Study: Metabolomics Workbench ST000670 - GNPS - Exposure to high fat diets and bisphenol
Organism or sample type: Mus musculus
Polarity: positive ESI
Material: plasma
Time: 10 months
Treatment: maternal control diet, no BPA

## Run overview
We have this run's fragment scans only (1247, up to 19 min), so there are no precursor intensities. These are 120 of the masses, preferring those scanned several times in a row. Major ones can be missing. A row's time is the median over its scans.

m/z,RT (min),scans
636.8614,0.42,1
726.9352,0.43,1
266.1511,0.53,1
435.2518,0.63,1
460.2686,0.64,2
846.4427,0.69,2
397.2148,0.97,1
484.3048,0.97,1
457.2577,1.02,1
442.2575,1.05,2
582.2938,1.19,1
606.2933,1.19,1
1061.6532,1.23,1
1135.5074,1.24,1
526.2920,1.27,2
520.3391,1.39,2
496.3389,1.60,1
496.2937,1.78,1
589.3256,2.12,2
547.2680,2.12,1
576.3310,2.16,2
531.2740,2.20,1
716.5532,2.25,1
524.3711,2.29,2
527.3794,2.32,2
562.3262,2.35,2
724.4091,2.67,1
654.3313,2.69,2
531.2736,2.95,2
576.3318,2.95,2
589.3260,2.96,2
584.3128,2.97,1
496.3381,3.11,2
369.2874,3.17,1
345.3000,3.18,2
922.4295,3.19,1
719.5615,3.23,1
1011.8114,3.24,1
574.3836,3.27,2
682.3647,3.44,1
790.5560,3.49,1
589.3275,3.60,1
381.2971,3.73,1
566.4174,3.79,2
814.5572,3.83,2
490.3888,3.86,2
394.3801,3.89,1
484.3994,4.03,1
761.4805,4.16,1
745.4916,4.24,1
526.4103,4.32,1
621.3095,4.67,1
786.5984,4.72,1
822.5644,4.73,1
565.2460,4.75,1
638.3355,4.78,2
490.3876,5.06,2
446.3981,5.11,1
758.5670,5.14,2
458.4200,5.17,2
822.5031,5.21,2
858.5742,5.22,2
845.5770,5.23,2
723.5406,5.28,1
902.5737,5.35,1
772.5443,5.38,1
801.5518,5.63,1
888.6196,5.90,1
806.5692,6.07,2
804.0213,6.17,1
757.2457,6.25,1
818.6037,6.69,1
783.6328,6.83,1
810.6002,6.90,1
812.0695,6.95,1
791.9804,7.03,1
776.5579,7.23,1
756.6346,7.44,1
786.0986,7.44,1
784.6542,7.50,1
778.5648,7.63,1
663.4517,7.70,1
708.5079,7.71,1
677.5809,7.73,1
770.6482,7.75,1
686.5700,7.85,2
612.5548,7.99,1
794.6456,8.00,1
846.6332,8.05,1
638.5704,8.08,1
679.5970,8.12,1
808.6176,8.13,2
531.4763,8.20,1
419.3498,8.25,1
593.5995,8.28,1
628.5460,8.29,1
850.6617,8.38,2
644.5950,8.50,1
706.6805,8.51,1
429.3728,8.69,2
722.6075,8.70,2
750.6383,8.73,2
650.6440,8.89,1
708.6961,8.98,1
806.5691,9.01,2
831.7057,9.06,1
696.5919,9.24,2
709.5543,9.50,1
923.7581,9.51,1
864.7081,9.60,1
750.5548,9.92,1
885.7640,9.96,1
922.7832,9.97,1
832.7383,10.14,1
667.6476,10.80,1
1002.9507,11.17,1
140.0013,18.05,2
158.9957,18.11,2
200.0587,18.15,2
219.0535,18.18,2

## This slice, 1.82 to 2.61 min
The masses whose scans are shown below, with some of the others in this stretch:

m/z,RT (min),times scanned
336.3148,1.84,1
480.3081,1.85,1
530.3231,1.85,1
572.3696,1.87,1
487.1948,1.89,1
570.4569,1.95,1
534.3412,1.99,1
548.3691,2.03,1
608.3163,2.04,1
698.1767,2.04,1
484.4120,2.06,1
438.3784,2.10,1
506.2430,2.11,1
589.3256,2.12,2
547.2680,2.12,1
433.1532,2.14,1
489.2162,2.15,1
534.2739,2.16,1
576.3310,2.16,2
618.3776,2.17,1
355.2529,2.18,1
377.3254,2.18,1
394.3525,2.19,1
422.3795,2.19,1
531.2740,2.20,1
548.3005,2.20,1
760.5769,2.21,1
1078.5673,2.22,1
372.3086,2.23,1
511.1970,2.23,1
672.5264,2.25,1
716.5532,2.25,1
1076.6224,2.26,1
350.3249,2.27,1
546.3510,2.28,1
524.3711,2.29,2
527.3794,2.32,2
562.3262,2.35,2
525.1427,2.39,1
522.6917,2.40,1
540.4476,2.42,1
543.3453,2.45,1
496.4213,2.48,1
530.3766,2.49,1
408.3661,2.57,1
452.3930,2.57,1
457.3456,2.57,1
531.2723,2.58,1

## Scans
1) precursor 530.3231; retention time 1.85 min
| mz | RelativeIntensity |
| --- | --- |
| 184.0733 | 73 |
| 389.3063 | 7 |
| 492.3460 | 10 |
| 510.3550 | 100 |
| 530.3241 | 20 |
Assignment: Tentative composition C27H49NO7P+. Much of the strong signal is not assigned to this ion.

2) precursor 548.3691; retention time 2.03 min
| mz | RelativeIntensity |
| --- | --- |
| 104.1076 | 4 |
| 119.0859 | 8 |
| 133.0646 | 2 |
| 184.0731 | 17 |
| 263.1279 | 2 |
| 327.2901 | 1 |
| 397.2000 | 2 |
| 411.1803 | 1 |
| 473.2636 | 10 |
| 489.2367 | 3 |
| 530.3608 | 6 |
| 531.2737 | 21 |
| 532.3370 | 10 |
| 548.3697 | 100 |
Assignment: [M+H]+ of LPC 20:2, C28H54NO7P (rule-based lipid annotation).
Peaks:
m/z 548.3697 C28H55NO7P+ (precursor)
m/z 532.3370 C27H51NO7P+ (loss of CH4)
m/z 530.3608 C28H53NO6P+ (loss of H2O)
m/z 327.2901 C20H39O3+
m/z 263.1279 C15H19O4+
m/z 184.0731 C5H15NO4P+
m/z 133.0646 C9H9O+
m/z 119.0859 C9H11+
m/z 104.1076 C5H14NO+

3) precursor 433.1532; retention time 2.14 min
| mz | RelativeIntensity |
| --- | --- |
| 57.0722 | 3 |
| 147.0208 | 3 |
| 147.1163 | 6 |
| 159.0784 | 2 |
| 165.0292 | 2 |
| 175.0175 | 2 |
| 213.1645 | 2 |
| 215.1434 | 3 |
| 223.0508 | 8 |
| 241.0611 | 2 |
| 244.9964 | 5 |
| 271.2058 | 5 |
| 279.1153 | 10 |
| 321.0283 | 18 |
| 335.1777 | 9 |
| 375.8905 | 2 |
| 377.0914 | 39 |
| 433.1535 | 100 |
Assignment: Losses from the precursor: C4H8 to 377.0914, H3PO4 to 335.1777. Candidate ion formulas, none certain: C21H26N2O6P+, score 0.09. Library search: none.

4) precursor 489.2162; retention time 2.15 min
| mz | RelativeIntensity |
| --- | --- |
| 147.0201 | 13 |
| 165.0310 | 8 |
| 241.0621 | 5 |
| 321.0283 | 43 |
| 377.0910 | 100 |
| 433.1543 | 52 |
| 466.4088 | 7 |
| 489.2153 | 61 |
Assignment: Losses from the precursor: C4H8 to 433.1543. Candidate ion formulas, none certain: C23H39O7P2+, score 0.13. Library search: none.

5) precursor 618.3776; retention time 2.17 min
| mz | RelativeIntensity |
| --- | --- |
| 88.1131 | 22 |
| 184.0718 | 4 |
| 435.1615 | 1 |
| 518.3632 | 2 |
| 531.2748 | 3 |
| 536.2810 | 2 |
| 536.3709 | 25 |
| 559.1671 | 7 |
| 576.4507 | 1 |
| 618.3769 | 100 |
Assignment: By mass alone: 88.1131 C5H14N+. Candidate ion formulas, none certain: C38H52NO6+, score 0.12. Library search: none.

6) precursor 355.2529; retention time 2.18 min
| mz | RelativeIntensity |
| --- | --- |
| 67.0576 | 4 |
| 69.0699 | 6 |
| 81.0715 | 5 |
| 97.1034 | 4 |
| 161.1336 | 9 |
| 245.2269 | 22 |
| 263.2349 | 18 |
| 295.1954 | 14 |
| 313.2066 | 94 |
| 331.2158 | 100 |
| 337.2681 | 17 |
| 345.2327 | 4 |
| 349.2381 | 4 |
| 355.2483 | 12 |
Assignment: Losses from the precursor: C3H6 to 313.2066. By mass alone: 161.1336 C12H17+, 69.0699 C5H9+. No confident formula. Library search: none.

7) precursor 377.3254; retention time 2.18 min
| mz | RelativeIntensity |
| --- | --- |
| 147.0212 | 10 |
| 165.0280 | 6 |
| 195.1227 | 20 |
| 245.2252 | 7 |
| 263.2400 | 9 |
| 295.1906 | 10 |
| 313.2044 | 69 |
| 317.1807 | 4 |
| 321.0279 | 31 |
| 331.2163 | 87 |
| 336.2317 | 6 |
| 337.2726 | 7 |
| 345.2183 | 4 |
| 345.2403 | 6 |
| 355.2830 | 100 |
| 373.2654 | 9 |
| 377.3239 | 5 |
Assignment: Tentative composition C21H45O5+. A better scan would help confirm this.

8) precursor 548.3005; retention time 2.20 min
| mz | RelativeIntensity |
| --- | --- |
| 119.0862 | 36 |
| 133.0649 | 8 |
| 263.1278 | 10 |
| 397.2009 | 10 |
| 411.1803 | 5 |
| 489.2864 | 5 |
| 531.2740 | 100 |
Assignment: Ion C33H42NO6+, likely [M+NH4]+ of C33H38O6; structure open. Confidence 0.90.
Peaks:
m/z 531.2740 C33H39O6+ (loss of NH3)
m/z 411.1803 C24H27O6+
m/z 397.2009 C24H29O5+
m/z 263.1278 C15H19O4+
m/z 133.0649 C9H9O+
m/z 119.0862 C9H11+

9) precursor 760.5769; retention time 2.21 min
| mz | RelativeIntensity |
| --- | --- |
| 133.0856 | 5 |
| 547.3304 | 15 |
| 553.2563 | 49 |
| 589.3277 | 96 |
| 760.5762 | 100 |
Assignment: Tentative composition C38H82NO13+. Much of the strong signal is not assigned to this ion.

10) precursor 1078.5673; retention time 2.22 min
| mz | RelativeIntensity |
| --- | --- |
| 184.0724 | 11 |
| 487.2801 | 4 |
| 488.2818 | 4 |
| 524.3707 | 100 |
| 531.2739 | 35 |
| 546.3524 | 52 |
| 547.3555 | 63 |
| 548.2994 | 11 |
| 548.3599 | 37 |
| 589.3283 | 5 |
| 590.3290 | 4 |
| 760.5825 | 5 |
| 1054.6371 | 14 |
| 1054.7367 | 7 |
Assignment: Elutes with scan 8, and together they fit one molecule, C33H38O6, as [M+NH4]+ there and [2M+NH4]+ here. That would make the ion C66H80NO12+.

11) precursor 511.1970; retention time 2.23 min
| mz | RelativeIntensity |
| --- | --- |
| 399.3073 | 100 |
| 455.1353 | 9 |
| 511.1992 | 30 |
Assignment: Tentative composition C23H38NaO7P2+. This ion alone may not settle the call. Much of the strong signal is not assigned to this ion.

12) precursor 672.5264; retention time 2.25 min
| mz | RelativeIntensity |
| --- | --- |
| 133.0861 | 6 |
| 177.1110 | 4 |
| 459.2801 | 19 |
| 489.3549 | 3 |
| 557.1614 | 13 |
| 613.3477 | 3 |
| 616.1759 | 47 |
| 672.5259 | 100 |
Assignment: Ion C34H74NO11+, likely [M+NH4]+ of C34H70O11; structure open.

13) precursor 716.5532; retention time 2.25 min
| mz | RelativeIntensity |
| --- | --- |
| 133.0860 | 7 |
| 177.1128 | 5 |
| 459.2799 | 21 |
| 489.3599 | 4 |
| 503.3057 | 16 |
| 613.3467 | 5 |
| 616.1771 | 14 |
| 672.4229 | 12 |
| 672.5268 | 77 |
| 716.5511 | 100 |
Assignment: Tentative composition C36H78NO12+.

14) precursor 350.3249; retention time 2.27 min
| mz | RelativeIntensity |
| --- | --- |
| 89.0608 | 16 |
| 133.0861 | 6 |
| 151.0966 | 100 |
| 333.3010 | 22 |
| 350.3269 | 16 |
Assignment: Tentatively 2-[2-(2-tridecoxyethoxy)ethoxy]ethanol, CCCCCCCCCCCCCOCCOCCOCCO or a related isomer (C19H40O4, [M+NH4]+). Confidence 0.51. Class: Organooxygen compounds.
Peaks:
m/z 350.3269 C19H44NO4+ (precursor)
m/z 333.3010 C19H41O4+ (loss of NH3)
m/z 151.0966 C6H15O4+

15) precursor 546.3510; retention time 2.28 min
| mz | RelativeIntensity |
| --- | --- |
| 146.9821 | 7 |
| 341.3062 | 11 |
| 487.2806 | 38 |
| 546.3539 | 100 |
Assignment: Probably LPC 18:0, C26H54NO7P, as [M+Na]+. Confidence 0.74.
Peaks:
m/z 546.3539 C26H54NNaO7P+ (precursor)
m/z 487.2806 C23H45NaO7P+ (loss of C3H9N)
m/z 341.3062 C21H41O3+
m/z 146.9821 C2H5NaO4P+

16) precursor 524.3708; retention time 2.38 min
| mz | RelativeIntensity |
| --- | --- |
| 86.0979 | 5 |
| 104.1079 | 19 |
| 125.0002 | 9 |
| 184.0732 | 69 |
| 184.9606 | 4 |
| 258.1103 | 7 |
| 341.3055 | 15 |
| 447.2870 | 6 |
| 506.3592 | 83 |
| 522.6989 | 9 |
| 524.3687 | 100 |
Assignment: Elutes with scan 15, and together they fit one molecule, C26H54NO7P, as [M+Na]+ there and [M+H]+ here. [M+H]+ of LPC 18:0, C26H54NO7P (rule-based lipid annotation). Branching and the place of the chain on the backbone are not determined.
Peaks:
m/z 524.3687 C26H55NO7P+ (precursor)
m/z 506.3592 C26H53NO6P+ (loss of H2O)
m/z 447.2870 C23H44O6P+
m/z 341.3055 C21H41O3+
m/z 258.1103 C8H21NO6P+
m/z 184.0732 C5H15NO4P+
m/z 125.0002 C2H6O4P+
m/z 104.1079 C5H14NO+

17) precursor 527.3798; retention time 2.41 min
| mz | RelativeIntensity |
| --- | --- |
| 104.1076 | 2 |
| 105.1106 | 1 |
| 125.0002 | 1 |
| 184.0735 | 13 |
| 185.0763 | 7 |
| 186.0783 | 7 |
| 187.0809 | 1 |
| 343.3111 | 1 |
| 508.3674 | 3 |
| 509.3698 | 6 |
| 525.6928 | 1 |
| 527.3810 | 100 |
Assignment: Losses from the precursor: H2O to 509.3698. By mass alone: 104.1076 C5H14NO+. Candidate ion formulas, none certain: C25H56N2O7P+, score 0.38. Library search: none.

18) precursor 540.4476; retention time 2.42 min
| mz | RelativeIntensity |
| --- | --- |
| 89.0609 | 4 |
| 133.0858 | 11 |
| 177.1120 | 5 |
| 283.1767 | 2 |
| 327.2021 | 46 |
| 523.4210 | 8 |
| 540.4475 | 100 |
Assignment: Ion C28H62NO8+, likely [M+NH4]+ of C28H58O8; structure open. Confidence 0.87.
Peaks:
m/z 540.4475 C28H62NO8+ (precursor)
m/z 523.4210 C28H59O8+ (loss of NH3)
m/z 327.2021 C14H31O8+
m/z 283.1767 C12H27O7+
Candidates for C28H58O8 [M+NH4]+, with the chance of each:
CCCCCCCCCCCCCCOCCOCCOCCOCCOCCOCCOCCO: 0.26
CCCCCCCCCCCCC(C)OCCOCCOCCOCCOCCOCCOCCO (in silico): 0.06
something else: 0.68

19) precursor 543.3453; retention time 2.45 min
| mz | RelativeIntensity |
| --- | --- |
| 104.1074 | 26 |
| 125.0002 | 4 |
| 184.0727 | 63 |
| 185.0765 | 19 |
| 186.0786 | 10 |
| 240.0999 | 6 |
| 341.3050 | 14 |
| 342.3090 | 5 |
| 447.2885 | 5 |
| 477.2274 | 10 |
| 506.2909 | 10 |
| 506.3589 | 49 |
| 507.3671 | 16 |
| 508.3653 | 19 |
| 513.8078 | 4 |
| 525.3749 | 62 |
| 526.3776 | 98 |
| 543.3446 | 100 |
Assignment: Losses from the precursor: HCl to 507.3671. By mass alone: 104.1074 C5H14NO+. No confident formula. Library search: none.

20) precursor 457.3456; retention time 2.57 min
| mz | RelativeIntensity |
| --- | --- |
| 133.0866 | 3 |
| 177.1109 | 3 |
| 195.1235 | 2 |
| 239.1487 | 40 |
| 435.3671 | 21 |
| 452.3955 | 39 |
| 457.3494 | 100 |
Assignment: Ion C24H50NaO6+, likely [M+Na]+ of C24H50O6; structure open.

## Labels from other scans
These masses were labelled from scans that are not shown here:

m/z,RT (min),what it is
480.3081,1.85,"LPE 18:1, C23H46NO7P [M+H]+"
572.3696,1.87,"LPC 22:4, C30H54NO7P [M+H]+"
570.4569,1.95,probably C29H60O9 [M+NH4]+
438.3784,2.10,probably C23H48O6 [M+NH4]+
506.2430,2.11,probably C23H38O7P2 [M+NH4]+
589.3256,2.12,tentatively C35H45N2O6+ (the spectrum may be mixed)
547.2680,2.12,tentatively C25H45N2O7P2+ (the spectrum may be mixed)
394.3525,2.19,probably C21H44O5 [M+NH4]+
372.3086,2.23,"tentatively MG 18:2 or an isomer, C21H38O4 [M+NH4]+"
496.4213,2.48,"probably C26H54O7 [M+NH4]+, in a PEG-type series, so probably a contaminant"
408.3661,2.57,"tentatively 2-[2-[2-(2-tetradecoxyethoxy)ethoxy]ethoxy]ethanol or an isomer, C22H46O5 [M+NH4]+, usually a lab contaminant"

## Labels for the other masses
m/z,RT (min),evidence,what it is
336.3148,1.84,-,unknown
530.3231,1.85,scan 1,tentatively C27H49NO7P+ (the spectrum may be mixed)
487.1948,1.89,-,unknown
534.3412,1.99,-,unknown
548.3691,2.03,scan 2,"LPC 20:2, C28H54NO7P [M+H]+"
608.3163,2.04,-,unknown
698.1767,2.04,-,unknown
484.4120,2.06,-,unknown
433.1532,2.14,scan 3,unknown
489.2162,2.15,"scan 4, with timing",probably [M+H]+ of the molecule that gives 506.2430 (C23H38O7P2)
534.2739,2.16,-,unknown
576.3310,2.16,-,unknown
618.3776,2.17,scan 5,unknown
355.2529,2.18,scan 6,unknown
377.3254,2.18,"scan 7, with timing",probably [M+H]+ of the molecule that gives 394.3525 (C21H44O5)
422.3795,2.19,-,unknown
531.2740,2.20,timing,probably [M+H]+ of the molecule that gives 548.3005 (C33H38O6)
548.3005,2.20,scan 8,probably C33H38O6 [M+NH4]+
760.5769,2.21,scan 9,tentatively C38H82NO13+ (the spectrum may be mixed)
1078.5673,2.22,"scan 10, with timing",probably [2M+NH4]+ of the molecule that gives 548.3005 (C33H38O6)
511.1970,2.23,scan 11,tentatively C23H38NaO7P2+ (the spectrum may be mixed)
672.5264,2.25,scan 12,probably C34H70O11 [M+NH4]+
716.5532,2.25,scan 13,tentatively C36H78NO12+
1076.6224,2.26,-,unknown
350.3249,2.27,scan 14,"tentatively 2-[2-(2-tridecoxyethoxy)ethoxy]ethanol or an isomer, C19H40O4 [M+NH4]+, usually a lab contaminant"
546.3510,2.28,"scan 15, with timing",probably [M+Na]+ of the molecule that gives 524.3711 (LPC 18:0)
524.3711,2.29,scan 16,"LPC 18:0, C26H54NO7P [M+H]+"
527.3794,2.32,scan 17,unknown
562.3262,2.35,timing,probably [M+K]+ of the molecule that gives 524.3711 (LPC 18:0)
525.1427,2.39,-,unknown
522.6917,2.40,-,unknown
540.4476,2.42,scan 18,"probably C28H58O8 [M+NH4]+, in a PEG-type series, so probably a contaminant"
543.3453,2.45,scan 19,unknown
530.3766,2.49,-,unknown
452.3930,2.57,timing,probably [M+NH4]+ of the molecule that gives 457.3456 (C24H50O6)
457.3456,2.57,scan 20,probably C24H50O6 [M+Na]+
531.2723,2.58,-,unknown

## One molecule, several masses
- At 2.11 min, 2 masses probably come from one molecule, C23H38O7P2: 506.2430 [M+NH4]+ and 489.2162 [M+H]+.
- At 2.19 min, 2 masses probably come from one molecule, C21H44O5: 394.3525 [M+NH4]+ and 377.3254 [M+H]+.
- At 2.20 min, 3 masses probably come from one molecule, C33H38O6: 548.3005 [M+NH4]+, 531.2740 [M+H]+ and 1078.5673 [2M+NH4]+.
- At 2.29 min, 3 masses probably come from one molecule, LPC 18:0 (C26H54NO7P): 524.3711 [M+H]+, 546.3510 [M+Na]+ and 562.3262 [M+K]+.
- At 2.57 min, 2 masses probably come from one molecule, C24H50O6: 457.3456 [M+Na]+ and 452.3930 [M+NH4]+.